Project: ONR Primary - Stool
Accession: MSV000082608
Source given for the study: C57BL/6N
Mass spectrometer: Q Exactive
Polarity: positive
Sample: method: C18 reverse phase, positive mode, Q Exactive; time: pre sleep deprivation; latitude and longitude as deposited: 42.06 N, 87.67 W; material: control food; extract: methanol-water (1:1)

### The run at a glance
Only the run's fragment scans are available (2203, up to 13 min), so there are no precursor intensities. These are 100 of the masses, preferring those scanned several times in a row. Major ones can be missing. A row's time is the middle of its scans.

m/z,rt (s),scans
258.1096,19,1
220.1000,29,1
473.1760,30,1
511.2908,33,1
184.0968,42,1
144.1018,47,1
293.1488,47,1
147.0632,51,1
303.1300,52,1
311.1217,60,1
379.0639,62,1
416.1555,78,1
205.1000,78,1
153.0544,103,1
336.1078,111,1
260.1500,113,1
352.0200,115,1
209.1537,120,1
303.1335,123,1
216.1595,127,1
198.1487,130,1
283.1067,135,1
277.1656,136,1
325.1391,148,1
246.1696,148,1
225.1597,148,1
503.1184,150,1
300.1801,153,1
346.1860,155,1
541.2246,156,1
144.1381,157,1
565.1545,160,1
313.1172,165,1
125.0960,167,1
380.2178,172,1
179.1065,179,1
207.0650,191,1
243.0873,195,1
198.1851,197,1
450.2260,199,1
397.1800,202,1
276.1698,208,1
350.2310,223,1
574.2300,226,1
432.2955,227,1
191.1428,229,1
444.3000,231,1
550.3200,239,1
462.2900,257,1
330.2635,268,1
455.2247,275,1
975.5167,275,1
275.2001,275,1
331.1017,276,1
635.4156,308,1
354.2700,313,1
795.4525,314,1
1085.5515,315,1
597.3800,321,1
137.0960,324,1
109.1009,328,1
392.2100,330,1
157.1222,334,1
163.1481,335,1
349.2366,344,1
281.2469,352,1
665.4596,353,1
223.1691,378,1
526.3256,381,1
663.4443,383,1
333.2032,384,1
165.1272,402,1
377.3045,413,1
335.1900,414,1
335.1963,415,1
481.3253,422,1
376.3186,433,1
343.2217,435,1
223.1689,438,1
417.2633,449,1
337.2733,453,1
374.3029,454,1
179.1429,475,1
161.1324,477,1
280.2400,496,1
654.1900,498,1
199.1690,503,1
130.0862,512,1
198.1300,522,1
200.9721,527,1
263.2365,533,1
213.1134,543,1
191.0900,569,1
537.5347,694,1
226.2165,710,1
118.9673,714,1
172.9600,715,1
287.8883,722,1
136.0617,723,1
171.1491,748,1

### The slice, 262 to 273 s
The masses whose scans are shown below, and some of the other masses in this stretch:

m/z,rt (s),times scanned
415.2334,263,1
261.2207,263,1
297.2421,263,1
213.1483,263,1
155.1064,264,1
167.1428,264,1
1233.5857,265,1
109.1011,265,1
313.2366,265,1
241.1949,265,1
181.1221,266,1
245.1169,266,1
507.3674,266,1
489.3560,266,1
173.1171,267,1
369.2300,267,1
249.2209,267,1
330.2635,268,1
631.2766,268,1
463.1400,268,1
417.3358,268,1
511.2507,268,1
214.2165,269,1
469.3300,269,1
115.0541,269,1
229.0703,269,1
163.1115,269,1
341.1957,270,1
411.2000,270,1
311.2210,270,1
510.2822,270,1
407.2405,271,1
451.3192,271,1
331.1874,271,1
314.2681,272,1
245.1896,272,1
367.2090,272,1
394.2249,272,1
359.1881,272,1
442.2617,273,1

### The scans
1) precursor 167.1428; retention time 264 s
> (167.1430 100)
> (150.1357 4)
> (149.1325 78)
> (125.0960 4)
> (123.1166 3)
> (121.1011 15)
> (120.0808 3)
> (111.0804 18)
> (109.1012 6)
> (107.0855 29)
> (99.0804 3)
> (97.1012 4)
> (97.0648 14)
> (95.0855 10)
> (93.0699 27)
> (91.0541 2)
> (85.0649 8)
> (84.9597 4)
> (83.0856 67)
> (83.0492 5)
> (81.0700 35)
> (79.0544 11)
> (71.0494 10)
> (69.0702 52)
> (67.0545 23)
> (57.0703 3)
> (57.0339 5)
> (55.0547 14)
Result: Ion formula C11H19O+; adduct and structure open. Estimated probability 1.00.
Annotated peaks: 55.0547 C4H7+ (loss of C7H12O) | 57.0339 C3H5O+ (loss of C8H14) | 67.0545 C5H7+ (loss of C6H12O) | 69.0702 C5H9+ (loss of C6H10O) | 71.0494 C4H7O+ (loss of C7H12) | 79.0544 C6H7+ (loss of C5H12O) | 81.0700 C6H9+ (loss of C5H10O) | 83.0492 C5H7O+ (loss of C6H12) | 83.0856 C6H11+ (loss of C5H8O) | 85.0649 C5H9O+ (loss of C6H10) | 93.0699 C7H9+ (loss of C4H10O) | 95.0855 C7H11+ (loss of C4H8O) | 97.0648 C6H9O+ (loss of C5H10) | 97.1012 C7H13+ (loss of C4H6O) | 99.0804 C6H11O+ (loss of C5H8) | 107.0855 C8H11+ (loss of C3H8O) | 109.1012 C8H13+ (loss of C3H6O) | 111.0804 C7H11O+ (loss of C4H8) | 121.1011 C9H13+ (loss of C2H6O) | 123.1166 C9H15+ (loss of C2H4O) | 125.0960 C8H13O+ (loss of C3H6) | 149.1325 C11H17+ (loss of H2O) | 167.1430 precursor

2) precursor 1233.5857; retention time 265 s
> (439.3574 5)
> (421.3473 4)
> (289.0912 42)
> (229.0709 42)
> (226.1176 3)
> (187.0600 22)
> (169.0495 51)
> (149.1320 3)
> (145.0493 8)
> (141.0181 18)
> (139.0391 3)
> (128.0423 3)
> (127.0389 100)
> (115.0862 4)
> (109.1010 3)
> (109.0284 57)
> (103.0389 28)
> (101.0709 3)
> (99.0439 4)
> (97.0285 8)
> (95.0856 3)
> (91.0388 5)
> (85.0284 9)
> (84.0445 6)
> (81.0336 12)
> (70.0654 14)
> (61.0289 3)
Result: Low-mass fragments fit 169.0495 C8H9O4+, 141.0181 C6H5O4+, 127.0389 C6H7O3+, 109.0284 C6H5O2+, 103.0389 C4H7O3+, 97.0285 C5H5O2+, 85.0284 C4H5O2+, 84.0445 C4H6NO+, 81.0336 C5H5O+, 70.0654 C4H8N+. No formula scored well. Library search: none.

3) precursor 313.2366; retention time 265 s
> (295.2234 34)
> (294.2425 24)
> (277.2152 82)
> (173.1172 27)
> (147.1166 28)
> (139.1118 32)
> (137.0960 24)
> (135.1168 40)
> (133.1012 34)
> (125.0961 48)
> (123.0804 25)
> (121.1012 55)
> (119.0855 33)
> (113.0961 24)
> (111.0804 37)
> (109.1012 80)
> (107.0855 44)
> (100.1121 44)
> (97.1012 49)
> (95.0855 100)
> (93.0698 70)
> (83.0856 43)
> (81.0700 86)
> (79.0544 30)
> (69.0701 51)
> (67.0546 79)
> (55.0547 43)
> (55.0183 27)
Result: Ion formula C18H33O4+; adduct and structure open. Estimated probability 1.00.
Annotated peaks: 55.0183 C3H3O+ | 55.0547 C4H7+ | 67.0546 C5H7+ | 69.0701 C5H9+ | 79.0544 C6H7+ | 81.0700 C6H9+ | 83.0856 C6H11+ | 93.0698 C7H9+ | 95.0855 C7H11+ | 97.1012 C7H13+ | 107.0855 C8H11+ | 109.1012 C8H13+ | 111.0804 C7H11O+ | 113.0961 C7H13O+ | 119.0855 C9H11+ | 121.1012 C9H13+ (loss of C9H20O4) | 123.0804 C8H11O+ (loss of C10H22O3) | 125.0961 C8H13O+ (loss of C10H20O3) | 133.1012 C10H13+ | 135.1168 C10H15+ (loss of C8H18O4) | 137.0960 C9H13O+ (loss of C9H20O3) | 139.1118 C9H15O+ (loss of C9H18O3) | 147.1166 C11H15+ | 173.1172 C9H17O3+ (loss of C9H16O) | 277.2152 C18H29O2+ (loss of 2 H2O)

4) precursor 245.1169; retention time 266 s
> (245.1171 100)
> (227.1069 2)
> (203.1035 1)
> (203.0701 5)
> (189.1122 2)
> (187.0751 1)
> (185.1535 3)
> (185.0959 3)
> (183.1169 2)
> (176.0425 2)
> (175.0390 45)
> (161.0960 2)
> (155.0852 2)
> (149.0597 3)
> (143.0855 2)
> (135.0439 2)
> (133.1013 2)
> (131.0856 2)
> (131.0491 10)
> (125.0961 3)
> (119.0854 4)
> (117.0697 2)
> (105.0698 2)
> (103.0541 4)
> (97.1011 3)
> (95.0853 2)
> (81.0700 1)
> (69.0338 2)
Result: Ion formula C15H17O3+; adduct and structure open. Estimated probability 1.00.
Annotated peaks: 97.1011 C7H13+ (loss of C8H4O3) | 103.0541 C8H7+ (loss of C7H10O3) | 105.0698 C8H9+ (loss of C7H8O3) | 119.0854 C9H11+ (loss of C6H6O3) | 125.0961 C8H13O+ (loss of C7H4O2) | 131.0491 C9H7O+ (loss of C6H10O2) | 131.0856 C10H11+ (loss of C5H6O3) | 133.1013 C10H13+ (loss of C5H4O3) | 135.0439 C8H7O2+ (loss of C7H10O) | 149.0597 C9H9O2+ (loss of C6H8O) | 175.0390 C10H7O3+ (loss of C5H10) | 183.1169 C14H15+ (loss of CH2O3) | 185.0959 C13H13O+ (loss of C2H4O2) | 203.0701 C12H11O3+ (loss of C3H6) | 245.1171 precursor

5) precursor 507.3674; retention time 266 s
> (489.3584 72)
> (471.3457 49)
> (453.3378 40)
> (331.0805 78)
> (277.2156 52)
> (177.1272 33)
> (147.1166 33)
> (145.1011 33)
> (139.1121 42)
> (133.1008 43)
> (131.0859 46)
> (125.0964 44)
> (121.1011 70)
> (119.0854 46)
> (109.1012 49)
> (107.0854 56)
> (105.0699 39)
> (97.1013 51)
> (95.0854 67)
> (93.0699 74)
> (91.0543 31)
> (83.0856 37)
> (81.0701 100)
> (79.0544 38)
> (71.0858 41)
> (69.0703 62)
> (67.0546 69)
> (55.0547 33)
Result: Precursor loses H2O to 489.3584, 2 H2O to 471.3457. Low-mass fragments fit 147.1166 C11H15+, 145.1011 C11H13+, 139.1121 C9H15O+, 133.1008 C10H13+, 131.0859 C10H11+, 125.0964 C8H13O+, 121.1011 C9H13+, 119.0854 C9H11+, 109.1012 C8H13+, 107.0854 C8H11+, 105.0699 C8H9+, 97.1013 C7H13+, 95.0854 C7H11+, 93.0699 C7H9+, 91.0543 C7H7+, 83.0856 C6H11+, 81.0701 C6H9+, 79.0544 C6H7+, 71.0858 C5H11+, 69.0703 C5H9+, 67.0546 C5H7+, 55.0547 C4H7+. Possible markers: 91.0543 (benzyl or tropylium). No formula scored well. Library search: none.

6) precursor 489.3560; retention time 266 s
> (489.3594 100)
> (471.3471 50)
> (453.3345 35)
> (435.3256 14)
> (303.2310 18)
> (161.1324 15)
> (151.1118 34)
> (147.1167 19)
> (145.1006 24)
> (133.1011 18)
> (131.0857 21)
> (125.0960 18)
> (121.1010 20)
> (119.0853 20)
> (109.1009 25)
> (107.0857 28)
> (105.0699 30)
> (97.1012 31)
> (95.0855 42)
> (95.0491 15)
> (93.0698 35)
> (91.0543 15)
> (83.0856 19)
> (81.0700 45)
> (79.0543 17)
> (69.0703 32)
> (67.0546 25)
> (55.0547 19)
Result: The ion is best explained as C30H49O5+.
Annotated peaks: 55.0547 C4H7+ | 67.0546 C5H7+ | 69.0703 C5H9+ | 79.0543 C6H7+ | 81.0700 C6H9+ | 83.0856 C6H11+ | 91.0543 C7H7+ | 93.0698 C7H9+ | 95.0491 C6H7O+ | 95.0855 C7H11+ | 97.1012 C7H13+ | 105.0699 C8H9+ | 107.0857 C8H11+ | 109.1009 C8H13+ | 119.0853 C9H11+ | 121.1010 C9H13+ | 125.0960 C8H13O+ | 131.0857 C10H11+ | 133.1011 C10H13+ | 145.1006 C11H13+ | 147.1167 C11H15+ | 151.1118 C10H15O+ | 161.1324 C12H17+ | 303.2310 C20H31O2+ (loss of C10H18O3) | 435.3256 C30H43O2+ (loss of 3 H2O) | 453.3345 C30H45O3+ (loss of 2 H2O) | 471.3471 C30H47O4+ (loss of H2O) | 489.3594 precursor

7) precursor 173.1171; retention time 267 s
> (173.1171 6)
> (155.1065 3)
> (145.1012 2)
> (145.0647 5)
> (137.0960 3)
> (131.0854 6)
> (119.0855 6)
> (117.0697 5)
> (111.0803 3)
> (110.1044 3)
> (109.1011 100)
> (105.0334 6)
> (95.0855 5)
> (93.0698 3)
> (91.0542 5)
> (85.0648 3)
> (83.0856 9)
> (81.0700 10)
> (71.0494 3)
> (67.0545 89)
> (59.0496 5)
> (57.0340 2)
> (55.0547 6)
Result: Ion formula C9H17O3+; adduct and structure open. Estimated probability 1.00.
Annotated peaks: 55.0547 C4H7+ (loss of C5H10O3) | 59.0496 C3H7O+ (loss of C6H10O2) | 67.0545 C5H7+ (loss of C4H10O3) | 81.0700 C6H9+ (loss of C3H8O3) | 83.0856 C6H11+ (loss of C3H6O3) | 91.0542 C7H7+ | 95.0855 C7H11+ (loss of C2H6O3) | 109.1011 C8H13+ (loss of CH2O2 + H2O) | 119.0855 C9H11+ (loss of 3 H2O) | 173.1171 precursor

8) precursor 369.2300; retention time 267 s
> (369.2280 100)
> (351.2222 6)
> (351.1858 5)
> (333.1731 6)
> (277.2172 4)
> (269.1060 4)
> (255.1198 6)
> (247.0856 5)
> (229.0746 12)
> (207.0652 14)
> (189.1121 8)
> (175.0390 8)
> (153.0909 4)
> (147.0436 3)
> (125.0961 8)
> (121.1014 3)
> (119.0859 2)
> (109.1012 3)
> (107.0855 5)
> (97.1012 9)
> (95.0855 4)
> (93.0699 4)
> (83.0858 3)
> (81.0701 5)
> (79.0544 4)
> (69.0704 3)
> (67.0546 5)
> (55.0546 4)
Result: Low-mass fragments fit 125.0961 C8H13O+, 121.1014 C9H13+, 119.0859 C9H11+, 109.1012 C8H13+, 107.0855 C8H11+, 97.1012 C7H13+, 95.0855 C7H11+, 93.0699 C7H9+, 83.0858 C6H11+, 81.0701 C6H9+, 79.0544 C6H7+, 69.0704 C5H9+, 67.0546 C5H7+, 55.0546 C4H7+. No formula scored well. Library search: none.

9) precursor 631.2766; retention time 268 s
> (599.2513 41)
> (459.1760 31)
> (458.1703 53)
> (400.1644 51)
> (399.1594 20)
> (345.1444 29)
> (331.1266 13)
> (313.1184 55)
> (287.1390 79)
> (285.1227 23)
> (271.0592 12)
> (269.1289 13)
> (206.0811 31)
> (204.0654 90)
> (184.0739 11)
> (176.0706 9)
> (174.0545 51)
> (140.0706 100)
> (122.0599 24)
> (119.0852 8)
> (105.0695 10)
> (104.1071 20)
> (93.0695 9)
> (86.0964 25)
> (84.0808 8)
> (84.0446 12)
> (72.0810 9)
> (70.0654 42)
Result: Likely formula C34H38N4O8 ([M+H]+, ion C34H39N4O8+). Estimated probability 0.86. Likely class: Tetrapyrroles and derivatives. This scan alone may not settle the call.
Structure candidates for C34H38N4O8 [M+H]+, most likely first: C=CC1=C(C)C(=Cc2[nH]c(C3c4[nH]c(CC5NC(=O)C(C)=C5CCO)c(C)c4C(=O)C3C(=O)OC)c(CCC(=O)O)c2C)NC1=O 44% | C=CC1=C(C)C(c2[nH]c(C3c4[nH]c(Cc5[nH]c(C=O)c(C)c5CCO)c(C)c4C(=O)C3C(=O)OC)c(CCC(=O)O)c2C)NC1=O 3% | not listed 53%
Annotated peaks: 70.0654 C4H8N+ | 72.0810 C4H10N+ | 84.0446 C4H6NO+ | 84.0808 C5H10N+ | 86.0964 C5H12N+ | 93.0695 C7H9+ | 104.1071 C5H14NO+ | 105.0695 C8H9+ | 119.0852 C9H11+ | 122.0599 C7H8NO+ | 140.0706 C7H10NO2+ | 174.0545 C10H8NO2+ | 176.0706 C10H10NO2+ | 204.0654 C11H10NO3+ | 206.0811 C11H12NO3+ | 269.1289 C16H17N2O2+ | 271.0592 C15H11O5+ | 285.1227 C16H17N2O3+ | 287.1390 C16H19N2O3+ | 313.1184 C17H17N2O4+ | 331.1266 C14H21NO8+• | 345.1444 C18H21N2O5+ | 399.1594 C26H23O4+ | 400.1644 C24H22N3O3+ | 458.1703 C26H24N3O5+ (loss of C8H15NO3) | 459.1760 C23H27N2O8+ (loss of C11H12N2) | 599.2513 C33H35N4O7+ (loss of CH4O)

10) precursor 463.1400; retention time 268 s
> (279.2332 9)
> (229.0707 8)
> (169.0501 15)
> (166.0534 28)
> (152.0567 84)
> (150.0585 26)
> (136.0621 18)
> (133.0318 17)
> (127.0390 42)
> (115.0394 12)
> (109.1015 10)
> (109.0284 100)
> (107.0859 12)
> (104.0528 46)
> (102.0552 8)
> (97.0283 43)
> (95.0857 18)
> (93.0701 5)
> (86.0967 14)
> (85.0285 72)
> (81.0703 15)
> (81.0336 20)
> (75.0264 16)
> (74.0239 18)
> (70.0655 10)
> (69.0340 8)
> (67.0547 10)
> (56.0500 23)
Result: Low-mass fragments fit 127.0390 C6H7O3+, 115.0394 C5H7O3+, 109.1015 C8H13+, 109.0284 C6H5O2+, 107.0859 C8H11+, 102.0552 C4H8NO2+, 97.0283 C5H5O2+, 95.0857 C7H11+, 93.0701 C7H9+, 86.0967 C5H12N+, 85.0285 C4H5O2+, 81.0703 C6H9+, 81.0336 C5H5O+, 74.0239 C2H4NO2+, 70.0655 C4H8N+, 69.0340 C4H5O+, 67.0547 C5H7+, 56.0500 C3H6N+. Candidate ion formulas, none certain: C15H31N2O10S2+, score 0.09. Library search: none.

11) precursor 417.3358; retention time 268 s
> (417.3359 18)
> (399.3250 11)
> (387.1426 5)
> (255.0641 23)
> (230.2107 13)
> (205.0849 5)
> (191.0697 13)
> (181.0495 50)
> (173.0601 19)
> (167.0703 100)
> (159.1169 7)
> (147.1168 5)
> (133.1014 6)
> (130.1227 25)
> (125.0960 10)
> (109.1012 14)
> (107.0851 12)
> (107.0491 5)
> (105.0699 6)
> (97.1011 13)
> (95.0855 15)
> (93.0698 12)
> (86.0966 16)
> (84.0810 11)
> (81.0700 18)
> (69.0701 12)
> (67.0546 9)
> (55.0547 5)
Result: Precursor loses H2O to 399.3250. Low-mass fragments fit 167.0703 C9H11O3+, 159.1169 C12H15+, 147.1168 C11H15+, 133.1014 C10H13+, 130.1227 C7H16NO+, 125.0960 C8H13O+, 109.1012 C8H13+, 107.0851 C8H11+, 107.0491 C7H7O+, 105.0699 C8H9+, 97.1011 C7H13+, 95.0855 C7H11+, 93.0698 C7H9+, 86.0966 C5H12N+, 84.0810 C5H10N+, 81.0700 C6H9+, 69.0701 C5H9+, 67.0546 C5H7+, 55.0547 C4H7+. Possible markers: 86.0966 (leucine or isoleucine immonium). No formula scored well. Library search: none.

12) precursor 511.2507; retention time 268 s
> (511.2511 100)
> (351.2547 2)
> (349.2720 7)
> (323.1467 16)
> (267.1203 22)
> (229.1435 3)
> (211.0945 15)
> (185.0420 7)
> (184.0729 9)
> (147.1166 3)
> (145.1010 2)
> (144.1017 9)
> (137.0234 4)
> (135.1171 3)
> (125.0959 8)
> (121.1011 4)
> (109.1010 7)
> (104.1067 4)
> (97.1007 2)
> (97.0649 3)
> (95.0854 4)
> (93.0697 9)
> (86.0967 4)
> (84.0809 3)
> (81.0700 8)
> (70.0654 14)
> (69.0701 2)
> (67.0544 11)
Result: Low-mass fragments fit 147.1166 C11H15+, 145.1010 C11H13+, 144.1017 C7H14NO2+, 135.1171 C10H15+, 125.0959 C8H13O+, 121.1011 C9H13+, 109.1010 C8H13+, 104.1067 C5H14NO+, 97.1007 C7H13+, 97.0649 C6H9O+, 95.0854 C7H11+, 93.0697 C7H9+, 86.0967 C5H12N+, 84.0809 C5H10N+, 81.0700 C6H9+, 70.0654 C4H8N+, 69.0701 C5H9+, 67.0544 C5H7+. Possible markers: 104.1067 (choline), 70.0654 (proline immonium). No formula scored well. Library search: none.

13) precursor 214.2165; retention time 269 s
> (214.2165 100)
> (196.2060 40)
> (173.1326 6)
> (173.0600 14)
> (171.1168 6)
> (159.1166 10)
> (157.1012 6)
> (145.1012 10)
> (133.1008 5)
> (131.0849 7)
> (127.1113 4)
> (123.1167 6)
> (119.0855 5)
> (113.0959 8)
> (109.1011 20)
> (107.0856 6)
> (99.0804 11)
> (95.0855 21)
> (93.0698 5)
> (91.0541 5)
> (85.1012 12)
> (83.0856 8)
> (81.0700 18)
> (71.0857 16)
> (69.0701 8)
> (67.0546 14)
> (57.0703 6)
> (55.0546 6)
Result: Likely formula C13H27NO ([M+H]+, ion C13H28NO+). Estimated probability 0.98.
Annotated peaks: 55.0546 C4H7+ (loss of C9H21NO) | 57.0703 C4H9+ (loss of C9H19NO) | 67.0546 C5H7+ | 69.0701 C5H9+ (loss of C8H19NO) | 71.0857 C5H11+ (loss of C8H17NO) | 81.0700 C6H9+ | 83.0856 C6H11+ (loss of C7H17NO) | 85.1012 C6H13+ (loss of C7H15NO) | 93.0698 C7H9+ | 95.0855 C7H11+ | 99.0804 C6H11O+ (loss of C7H17N) | 107.0856 C8H11+ | 109.1011 C8H13+ | 113.0959 C7H13O+ (loss of C6H15N) | 127.1113 C8H15O+ (loss of C5H13N) | 196.2060 C13H26N+ (loss of H2O) | 214.2165 precursor

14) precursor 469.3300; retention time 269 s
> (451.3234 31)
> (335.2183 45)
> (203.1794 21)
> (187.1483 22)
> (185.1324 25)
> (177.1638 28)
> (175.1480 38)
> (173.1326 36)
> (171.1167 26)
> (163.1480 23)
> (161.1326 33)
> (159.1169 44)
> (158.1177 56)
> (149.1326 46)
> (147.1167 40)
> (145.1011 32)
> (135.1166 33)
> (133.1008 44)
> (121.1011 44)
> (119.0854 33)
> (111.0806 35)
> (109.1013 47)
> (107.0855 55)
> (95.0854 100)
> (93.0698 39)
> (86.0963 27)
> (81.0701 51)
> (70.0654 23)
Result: Low-mass fragments fit 173.1326 C13H17+, 171.1167 C13H15+, 163.1480 C12H19+, 161.1326 C12H17+, 159.1169 C12H15+, 158.1177 C8H16NO2+, 149.1326 C11H17+, 147.1167 C11H15+, 145.1011 C11H13+, 135.1166 C10H15+, 133.1008 C10H13+, 121.1011 C9H13+, 119.0854 C9H11+, 111.0806 C7H11O+, 109.1013 C8H13+, 107.0855 C8H11+, 95.0854 C7H11+, 93.0698 C7H9+, 86.0963 C5H12N+, 81.0701 C6H9+, 70.0654 C4H8N+. Possible markers: 86.0963 (leucine or isoleucine immonium), 70.0654 (proline immonium). No formula scored well. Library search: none.

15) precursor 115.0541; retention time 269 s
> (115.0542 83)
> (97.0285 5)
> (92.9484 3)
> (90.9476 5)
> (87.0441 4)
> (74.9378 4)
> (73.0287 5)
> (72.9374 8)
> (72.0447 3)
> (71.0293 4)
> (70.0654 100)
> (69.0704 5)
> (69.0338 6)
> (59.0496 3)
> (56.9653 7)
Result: No formula scored well. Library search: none.

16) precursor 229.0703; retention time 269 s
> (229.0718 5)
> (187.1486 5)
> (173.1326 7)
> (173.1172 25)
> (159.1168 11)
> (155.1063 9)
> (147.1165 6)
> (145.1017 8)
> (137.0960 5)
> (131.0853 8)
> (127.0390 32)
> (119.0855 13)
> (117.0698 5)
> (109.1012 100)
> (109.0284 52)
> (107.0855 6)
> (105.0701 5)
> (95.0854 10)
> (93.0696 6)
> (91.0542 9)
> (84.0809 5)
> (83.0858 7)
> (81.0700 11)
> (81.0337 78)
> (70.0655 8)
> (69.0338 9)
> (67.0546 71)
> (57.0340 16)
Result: Ion formula C10H13O6+; adduct and structure open. Estimated probability 0.99.
Annotated peaks: 57.0340 C3H5O+ (loss of C7H8O5) | 67.0546 C5H7+ (loss of C5H6O6) | 69.0338 C4H5O+ (loss of C6H8O5) | 81.0337 C5H5O+ (loss of C5H8O5) | 81.0700 C6H9+ (loss of C4H4O6) | 83.0858 C6H11+ (loss of C4H2O6) | 91.0542 C7H7+ (loss of C3H6O6) | 93.0696 C7H9+ (loss of C3H4O6) | 95.0854 C7H11+ (loss of C3H2O6) | 105.0701 C8H9+ (loss of C2H4O6) | 107.0855 C8H11+ (loss of C2H2O6) | 109.0284 C6H5O2+ (loss of C4H8O4) | 117.0698 C9H9+ (loss of CH4O6) | 127.0390 C6H7O3+ (loss of C4H6O3) | 229.0718 precursor

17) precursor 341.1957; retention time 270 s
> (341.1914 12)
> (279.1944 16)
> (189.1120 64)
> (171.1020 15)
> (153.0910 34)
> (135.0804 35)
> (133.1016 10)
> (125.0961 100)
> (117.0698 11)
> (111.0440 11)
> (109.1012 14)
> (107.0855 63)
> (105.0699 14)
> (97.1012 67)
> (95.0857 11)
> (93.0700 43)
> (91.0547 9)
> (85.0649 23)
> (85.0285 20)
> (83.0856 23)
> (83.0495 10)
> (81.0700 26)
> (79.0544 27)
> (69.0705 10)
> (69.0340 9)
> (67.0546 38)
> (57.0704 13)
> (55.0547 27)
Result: Ion formula C18H29O6+; adduct and structure open. Estimated probability 0.94.
Annotated peaks: 55.0547 C4H7+ | 57.0704 C4H9+ | 67.0546 C5H7+ | 69.0340 C4H5O+ | 69.0705 C5H9+ | 79.0544 C6H7+ | 81.0700 C6H9+ | 83.0495 C5H7O+ | 83.0856 C6H11+ | 85.0285 C4H5O2+ | 85.0649 C5H9O+ | 91.0547 C7H7+ | 93.0700 C7H9+ | 95.0857 C7H11+ | 97.1012 C7H13+ | 105.0699 C8H9+ | 107.0855 C8H11+ | 109.1012 C8H13+ | 111.0440 C6H7O2+ | 117.0698 C9H9+ | 125.0961 C8H13O+ | 133.1016 C10H13+ | 135.0804 C9H11O+ | 153.0910 C9H13O2+ (loss of C9H16O4) | 171.1020 C9H15O3+ (loss of C9H14O3) | 189.1120 C9H17O4+ (loss of C9H12O2) | 279.1944 C17H27O3+ (loss of CH2O3)

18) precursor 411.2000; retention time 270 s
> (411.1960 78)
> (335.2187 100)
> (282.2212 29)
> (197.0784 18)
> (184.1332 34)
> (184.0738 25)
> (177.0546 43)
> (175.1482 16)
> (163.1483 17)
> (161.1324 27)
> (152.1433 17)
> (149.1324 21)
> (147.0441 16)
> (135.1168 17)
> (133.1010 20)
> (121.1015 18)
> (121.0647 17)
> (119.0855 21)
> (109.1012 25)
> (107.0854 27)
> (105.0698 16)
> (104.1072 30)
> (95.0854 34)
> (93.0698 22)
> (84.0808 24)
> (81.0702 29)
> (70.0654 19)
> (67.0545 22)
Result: Low-mass fragments fit 163.1483 C12H19+, 161.1324 C12H17+, 152.1433 C10H18N+, 149.1324 C11H17+, 135.1168 C10H15+, 133.1010 C10H13+, 121.1015 C9H13+, 121.0647 C8H9O+, 119.0855 C9H11+, 109.1012 C8H13+, 107.0854 C8H11+, 105.0698 C8H9+, 104.1072 C5H14NO+, 95.0854 C7H11+, 93.0698 C7H9+, 84.0808 C5H10N+, 81.0702 C6H9+, 70.0654 C4H8N+, 67.0545 C5H7+. Possible markers: 104.1072 (choline), 84.0808 (lysine or pipecolate immonium), 70.0654 (proline immonium). No formula scored well. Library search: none.

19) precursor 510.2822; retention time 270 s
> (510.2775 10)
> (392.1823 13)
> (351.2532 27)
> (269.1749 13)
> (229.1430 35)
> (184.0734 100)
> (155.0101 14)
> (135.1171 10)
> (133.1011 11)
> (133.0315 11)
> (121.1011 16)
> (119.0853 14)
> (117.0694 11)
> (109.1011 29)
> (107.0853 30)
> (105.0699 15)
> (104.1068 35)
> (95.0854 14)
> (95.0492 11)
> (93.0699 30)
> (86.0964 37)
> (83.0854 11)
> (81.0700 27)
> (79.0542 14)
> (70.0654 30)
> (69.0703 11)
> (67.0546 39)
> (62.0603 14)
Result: Candidate ion formulas, none certain: C23H45NO9P+, score 0.78. The first would be C23H44NO9P as [M+H]+. If C23H45NO9P+: peaks explained: 392.1823 C17H31NO7P+, 351.2532 C21H35O4+, 269.1749 C15H25O4+, 229.1430 C12H21O4+, 184.0734 C5H15NO4P+, 155.0101 C3H8O5P+, 135.1171 C10H15+, 133.1011 C10H13+, 121.1011 C9H13+, 119.0853 C9H11+, 117.0694 C9H9+, 109.1011 C8H13+, 107.0853 C8H11+, 105.0699 C8H9+, 104.1068 C5H14NO+, 95.0854 C7H11+, 95.0492 C6H7O+, 93.0699 C7H9+, 86.0964 C5H12N+, 83.0854 C6H11+, 81.0700 C6H9+, 79.0542 C6H7+, 70.0654 C4H8N+, 69.0703 C5H9+, 67.0546 C5H7+, 62.0603 C2H8NO+. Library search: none.

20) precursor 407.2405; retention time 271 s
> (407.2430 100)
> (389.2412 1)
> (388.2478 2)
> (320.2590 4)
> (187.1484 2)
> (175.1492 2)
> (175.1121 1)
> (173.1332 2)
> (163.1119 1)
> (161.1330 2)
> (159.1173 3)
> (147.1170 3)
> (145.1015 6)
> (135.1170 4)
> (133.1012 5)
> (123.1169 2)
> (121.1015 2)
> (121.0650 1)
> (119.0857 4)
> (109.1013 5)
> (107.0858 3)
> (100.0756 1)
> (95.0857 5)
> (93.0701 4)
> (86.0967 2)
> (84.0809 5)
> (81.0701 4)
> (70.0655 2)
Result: Low-mass fragments fit 163.1119 C11H15O+, 161.1330 C12H17+, 159.1173 C12H15+, 147.1170 C11H15+, 145.1015 C11H13+, 135.1170 C10H15+, 133.1012 C10H13+, 123.1169 C9H15+, 121.1015 C9H13+, 121.0650 C8H9O+, 119.0857 C9H11+, 109.1013 C8H13+, 107.0858 C8H11+, 100.0756 C5H10NO+, 95.0857 C7H11+, 93.0701 C7H9+, 86.0967 C5H12N+, 84.0809 C5H10N+, 81.0701 C6H9+, 70.0655 C4H8N+. Possible markers: 86.0967 (leucine or isoleucine immonium), 84.0809 (lysine or pipecolate immonium), 70.0655 (proline immonium). No formula scored well. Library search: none.

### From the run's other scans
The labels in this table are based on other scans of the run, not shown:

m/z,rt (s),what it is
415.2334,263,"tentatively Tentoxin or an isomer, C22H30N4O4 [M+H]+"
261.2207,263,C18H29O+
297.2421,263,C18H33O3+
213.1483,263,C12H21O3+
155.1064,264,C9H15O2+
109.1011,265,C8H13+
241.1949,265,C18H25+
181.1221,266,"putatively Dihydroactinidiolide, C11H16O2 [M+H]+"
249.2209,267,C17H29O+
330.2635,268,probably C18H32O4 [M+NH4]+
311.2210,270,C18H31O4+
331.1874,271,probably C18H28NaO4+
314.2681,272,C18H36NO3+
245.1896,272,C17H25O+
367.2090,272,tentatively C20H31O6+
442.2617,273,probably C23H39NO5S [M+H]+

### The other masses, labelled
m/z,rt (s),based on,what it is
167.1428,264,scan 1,C11H19O+
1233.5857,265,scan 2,not assigned
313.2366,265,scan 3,C18H33O4+
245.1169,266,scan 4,C15H17O3+
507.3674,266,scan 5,not assigned
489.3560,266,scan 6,C30H49O5+
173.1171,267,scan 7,C9H17O3+
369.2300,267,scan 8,not assigned
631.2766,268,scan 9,probably C34H38N4O8 [M+H]+
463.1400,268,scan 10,not assigned
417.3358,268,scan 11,not assigned
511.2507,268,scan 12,not assigned
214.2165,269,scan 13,probably C13H27NO [M+H]+
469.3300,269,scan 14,not assigned
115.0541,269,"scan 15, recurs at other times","not assigned (perhaps background, or a peak's tail)"
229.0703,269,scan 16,C10H13O6+
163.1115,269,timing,probably [M+H-H2O]+ of the molecule that gives 181.1221 (putatively Dihydroactinidiolide)
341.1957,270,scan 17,C18H29O6+
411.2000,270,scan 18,not assigned
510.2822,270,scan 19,not assigned
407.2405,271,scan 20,not assigned
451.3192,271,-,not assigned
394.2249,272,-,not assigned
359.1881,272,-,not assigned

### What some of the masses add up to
- At 266 s, 2 masses probably come from one molecule, putatively Dihydroactinidiolide (C11H16O2): 181.1221 [M+H]+ and 163.1115 [M+H-H2O]+.